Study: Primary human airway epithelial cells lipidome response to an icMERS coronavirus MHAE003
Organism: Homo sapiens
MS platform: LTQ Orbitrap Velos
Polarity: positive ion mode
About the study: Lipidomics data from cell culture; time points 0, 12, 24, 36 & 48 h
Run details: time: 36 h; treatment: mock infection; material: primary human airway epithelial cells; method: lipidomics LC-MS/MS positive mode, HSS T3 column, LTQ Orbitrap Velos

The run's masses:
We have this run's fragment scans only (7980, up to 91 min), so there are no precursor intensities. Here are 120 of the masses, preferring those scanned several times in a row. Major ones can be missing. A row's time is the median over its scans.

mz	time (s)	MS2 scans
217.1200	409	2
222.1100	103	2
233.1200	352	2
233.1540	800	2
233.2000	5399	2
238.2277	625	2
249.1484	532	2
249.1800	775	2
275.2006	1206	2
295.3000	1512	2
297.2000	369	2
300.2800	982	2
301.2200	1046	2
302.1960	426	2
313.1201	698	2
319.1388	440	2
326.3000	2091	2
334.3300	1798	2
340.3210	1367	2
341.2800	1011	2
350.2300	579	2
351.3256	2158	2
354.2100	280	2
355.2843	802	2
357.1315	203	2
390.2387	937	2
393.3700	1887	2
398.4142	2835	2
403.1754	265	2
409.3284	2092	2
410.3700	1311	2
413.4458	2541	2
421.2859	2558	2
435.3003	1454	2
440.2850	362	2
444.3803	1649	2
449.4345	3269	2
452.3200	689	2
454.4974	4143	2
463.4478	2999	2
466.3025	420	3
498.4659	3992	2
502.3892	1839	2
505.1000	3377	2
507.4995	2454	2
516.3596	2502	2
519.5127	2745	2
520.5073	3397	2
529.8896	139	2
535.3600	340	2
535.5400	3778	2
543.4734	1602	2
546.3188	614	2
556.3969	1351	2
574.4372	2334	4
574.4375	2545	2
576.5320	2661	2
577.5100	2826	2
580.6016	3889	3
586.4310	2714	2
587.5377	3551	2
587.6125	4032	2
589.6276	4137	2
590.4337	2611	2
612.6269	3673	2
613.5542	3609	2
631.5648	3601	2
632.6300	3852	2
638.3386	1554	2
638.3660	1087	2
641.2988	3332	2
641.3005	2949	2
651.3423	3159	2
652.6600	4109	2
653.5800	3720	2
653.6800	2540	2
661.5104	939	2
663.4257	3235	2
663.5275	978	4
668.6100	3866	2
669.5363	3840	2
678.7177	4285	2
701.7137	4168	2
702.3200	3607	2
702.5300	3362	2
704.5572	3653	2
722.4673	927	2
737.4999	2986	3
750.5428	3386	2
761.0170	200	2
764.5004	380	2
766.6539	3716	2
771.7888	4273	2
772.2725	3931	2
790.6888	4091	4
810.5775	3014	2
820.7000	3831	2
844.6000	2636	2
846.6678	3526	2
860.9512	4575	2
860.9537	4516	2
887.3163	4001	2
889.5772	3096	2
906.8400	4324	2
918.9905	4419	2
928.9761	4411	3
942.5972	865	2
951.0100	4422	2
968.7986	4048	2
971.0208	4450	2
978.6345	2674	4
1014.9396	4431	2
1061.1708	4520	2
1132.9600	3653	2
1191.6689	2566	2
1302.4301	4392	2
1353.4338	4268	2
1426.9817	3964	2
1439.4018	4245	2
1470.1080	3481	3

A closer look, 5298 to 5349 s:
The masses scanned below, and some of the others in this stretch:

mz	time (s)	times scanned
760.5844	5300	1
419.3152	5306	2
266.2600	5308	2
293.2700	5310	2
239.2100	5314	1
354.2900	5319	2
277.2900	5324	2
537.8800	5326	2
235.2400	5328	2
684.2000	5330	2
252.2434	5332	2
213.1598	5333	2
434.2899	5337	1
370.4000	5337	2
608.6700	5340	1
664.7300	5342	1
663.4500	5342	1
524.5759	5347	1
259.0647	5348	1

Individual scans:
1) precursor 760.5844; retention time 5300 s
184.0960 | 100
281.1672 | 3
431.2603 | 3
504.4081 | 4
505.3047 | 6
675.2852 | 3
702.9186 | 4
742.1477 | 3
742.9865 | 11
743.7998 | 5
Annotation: Ion C42H83NO8P+, likely [M+H]+ of C42H82NO8P; structure open. Estimated probability 0.93. Likely class: Glycerophospholipids. This scan alone may not settle the call.
Peak assignments:
m/z 184.0960 C9H14NO3+

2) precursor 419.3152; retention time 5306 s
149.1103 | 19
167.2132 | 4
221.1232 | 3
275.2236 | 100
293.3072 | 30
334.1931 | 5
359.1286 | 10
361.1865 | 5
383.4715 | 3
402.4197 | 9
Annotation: Tentative composition C26H43O4+. This scan alone may not settle the call.

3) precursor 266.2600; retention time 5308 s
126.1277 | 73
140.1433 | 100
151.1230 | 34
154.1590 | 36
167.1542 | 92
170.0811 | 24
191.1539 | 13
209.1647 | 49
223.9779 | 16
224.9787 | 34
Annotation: Fragments with one fitting formula: 167.1542 C10H19N2+, 154.1590 C10H20N+, 151.1230 C9H15N2+, 140.1433 C9H18N+, 126.1277 C8H16N+.

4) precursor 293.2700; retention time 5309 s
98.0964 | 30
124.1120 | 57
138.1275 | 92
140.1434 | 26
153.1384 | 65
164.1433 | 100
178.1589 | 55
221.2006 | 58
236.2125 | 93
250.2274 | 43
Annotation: Ion C17H33N4+, likely [M+H]+ of C17H32N4; structure open. Estimated probability 0.94.
Peak assignments:
m/z 250.2274 C15H28N3+ loss of C2H5N
m/z 236.2125 C14H26N3+ loss of C3H7N
m/z 221.2006 C14H25N2+ loss of C3H8N2
m/z 178.1589 C12H20N+
m/z 164.1433 C11H18N+
m/z 153.1384 C9H17N2+
m/z 140.1434 C9H18N+
m/z 138.1275 C9H16N+
m/z 124.1120 C8H14N+
m/z 98.0964 C6H12N+

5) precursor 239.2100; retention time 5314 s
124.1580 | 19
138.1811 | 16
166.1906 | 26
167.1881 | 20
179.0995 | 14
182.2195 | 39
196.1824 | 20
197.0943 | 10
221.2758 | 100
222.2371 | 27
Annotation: Tentative composition C14H27N2O+. This scan alone may not settle the call. Some main peaks are unassigned, so the spectrum may be mixed.

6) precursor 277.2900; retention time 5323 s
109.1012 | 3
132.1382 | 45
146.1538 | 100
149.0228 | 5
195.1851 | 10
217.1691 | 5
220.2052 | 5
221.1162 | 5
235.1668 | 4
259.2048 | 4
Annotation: Unassigned.

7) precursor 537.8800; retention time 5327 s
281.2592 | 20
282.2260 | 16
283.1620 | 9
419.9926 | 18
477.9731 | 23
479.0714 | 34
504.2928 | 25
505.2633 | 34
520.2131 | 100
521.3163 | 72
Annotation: Likely inorganic or metal-containing ion. This scan alone may not settle the call. Estimated probability 0.78.

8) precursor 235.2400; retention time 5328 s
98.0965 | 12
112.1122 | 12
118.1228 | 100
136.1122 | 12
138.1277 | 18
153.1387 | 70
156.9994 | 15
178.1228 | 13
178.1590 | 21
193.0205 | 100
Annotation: The ion at 118.1228 would be the monomer if this is a proton-bound dimer. Fragments with one fitting formula: 118.1228 C6H16NO+.

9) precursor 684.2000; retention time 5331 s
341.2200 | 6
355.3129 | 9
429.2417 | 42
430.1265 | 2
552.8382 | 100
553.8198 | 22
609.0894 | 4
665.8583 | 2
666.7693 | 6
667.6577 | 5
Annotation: Likely siloxane background ion. This scan alone may not settle the call. Estimated probability 0.93.

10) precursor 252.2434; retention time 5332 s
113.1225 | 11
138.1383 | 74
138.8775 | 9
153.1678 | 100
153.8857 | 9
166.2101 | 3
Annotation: Ion formula C15H30N3+; adduct and structure open. This scan alone may not settle the call. Some main peaks are unassigned, so the spectrum may be mixed.

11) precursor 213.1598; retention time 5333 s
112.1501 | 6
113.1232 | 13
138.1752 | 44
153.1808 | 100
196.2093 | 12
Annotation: Ion formula C11H21N2O2+; adduct and structure open. This scan alone may not settle the call. Some main peaks are unassigned, so the spectrum may be mixed.

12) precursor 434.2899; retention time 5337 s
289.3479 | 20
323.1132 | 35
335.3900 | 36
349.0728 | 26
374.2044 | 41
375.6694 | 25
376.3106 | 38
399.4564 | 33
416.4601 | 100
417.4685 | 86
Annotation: Tentative composition C25H40NO5+. Some main peaks are unassigned, so the spectrum may be mixed.

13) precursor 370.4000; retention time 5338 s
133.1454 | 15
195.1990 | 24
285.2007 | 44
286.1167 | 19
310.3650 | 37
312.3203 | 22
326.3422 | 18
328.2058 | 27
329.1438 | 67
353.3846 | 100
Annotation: Fragments with one fitting formula: 133.1454 C5H17N4+.

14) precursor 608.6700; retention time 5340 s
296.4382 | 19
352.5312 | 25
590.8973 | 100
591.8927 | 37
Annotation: Tentative composition C41H86NO+. This scan alone may not settle the call.

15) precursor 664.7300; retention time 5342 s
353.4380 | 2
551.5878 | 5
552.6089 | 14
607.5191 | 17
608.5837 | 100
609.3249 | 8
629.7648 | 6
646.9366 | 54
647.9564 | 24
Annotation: Likely inorganic or metal-containing ion. Estimated probability 0.80.

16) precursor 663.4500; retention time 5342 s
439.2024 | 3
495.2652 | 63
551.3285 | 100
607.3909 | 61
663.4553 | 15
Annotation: [M+H]+ of C42H63O4P, probably Tris(2,4-di-tert-butylphenyl)phosphate, CC(C)(C)c1ccc(OP(=O)(Oc2ccc(C(C)(C)C)cc2C(C)(C)C)Oc2ccc(C(C)(C)C)cc2C(C)(C)C)c(C(C)(C)C)c1. Estimated probability 0.80. Likely class: Organic phosphoric acids and derivatives.
Peak assignments:
m/z 663.4553 precursor
m/z 607.3909 C38H56O4P+ loss of C4H8
m/z 551.3285 C34H48O4P+
m/z 495.2652 C30H40O4P+
Chance of each structure for C42H63O4P [M+H]+:
Tris(2,4-di-tert-butylphenyl)phosphate, CC(C)(C)c1ccc(OP(=O)(Oc2ccc(C(C)(C)C)cc2C(C)(C)C)Oc2ccc(C(C)(C)C)cc2C(C)(C)C)c(C(C)(C)C)c1, p=0.80
tris(3,5-ditert-butylphenyl) phosphate, CC(C)(C)c1cc(OP(=O)(Oc2cc(C(C)(C)C)cc(C(C)(C)C)c2)Oc2cc(C(C)(C)C)cc(C(C)(C)C)c2)cc(C(C)(C)C)c1, p=0.04
not listed, p=0.16

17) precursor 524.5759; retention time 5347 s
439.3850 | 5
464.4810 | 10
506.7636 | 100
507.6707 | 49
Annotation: Tentative composition C35H74NO+.

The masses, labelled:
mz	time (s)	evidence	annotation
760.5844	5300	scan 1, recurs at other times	probably C42H82NO8P [M+H]+ (perhaps background, or a peak's tail)
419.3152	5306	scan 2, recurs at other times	tentatively C26H43O4+ (perhaps background, or a peak's tail)
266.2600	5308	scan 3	unassigned
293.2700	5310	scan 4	probably C17H32N4 [M+H]+
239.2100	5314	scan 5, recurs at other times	tentatively C14H27N2O+ (the spectrum may be mixed) (perhaps background, or a peak's tail)
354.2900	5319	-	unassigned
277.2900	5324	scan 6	unassigned
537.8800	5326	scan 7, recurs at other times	probably an inorganic or metal-containing ion (perhaps background, or a peak's tail)
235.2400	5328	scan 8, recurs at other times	unassigned (perhaps background, or a peak's tail)
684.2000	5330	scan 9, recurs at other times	probably a siloxane background ion (perhaps background, or a peak's tail)
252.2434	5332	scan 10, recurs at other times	probably C15H30N3+ (the spectrum may be mixed) (perhaps background, or a peak's tail)
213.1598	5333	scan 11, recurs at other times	probably C11H21N2O2+ (the spectrum may be mixed) (perhaps background, or a peak's tail)
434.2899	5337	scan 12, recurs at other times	tentatively C25H40NO5+ (the spectrum may be mixed) (perhaps background, or a peak's tail)
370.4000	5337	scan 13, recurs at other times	unassigned (perhaps background, or a peak's tail)
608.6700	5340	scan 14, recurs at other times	tentatively C41H86NO+ (perhaps background, or a peak's tail)
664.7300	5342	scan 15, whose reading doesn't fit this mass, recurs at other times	unassigned (perhaps background, or a peak's tail)
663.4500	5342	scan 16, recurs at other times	likely Tris(2,4-di-tert-butylphenyl)phosphate, C42H63O4P [M+H]+, usually a lab contaminant (perhaps background, or a peak's tail)
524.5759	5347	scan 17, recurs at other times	tentatively C35H74NO+ (perhaps background, or a peak's tail)
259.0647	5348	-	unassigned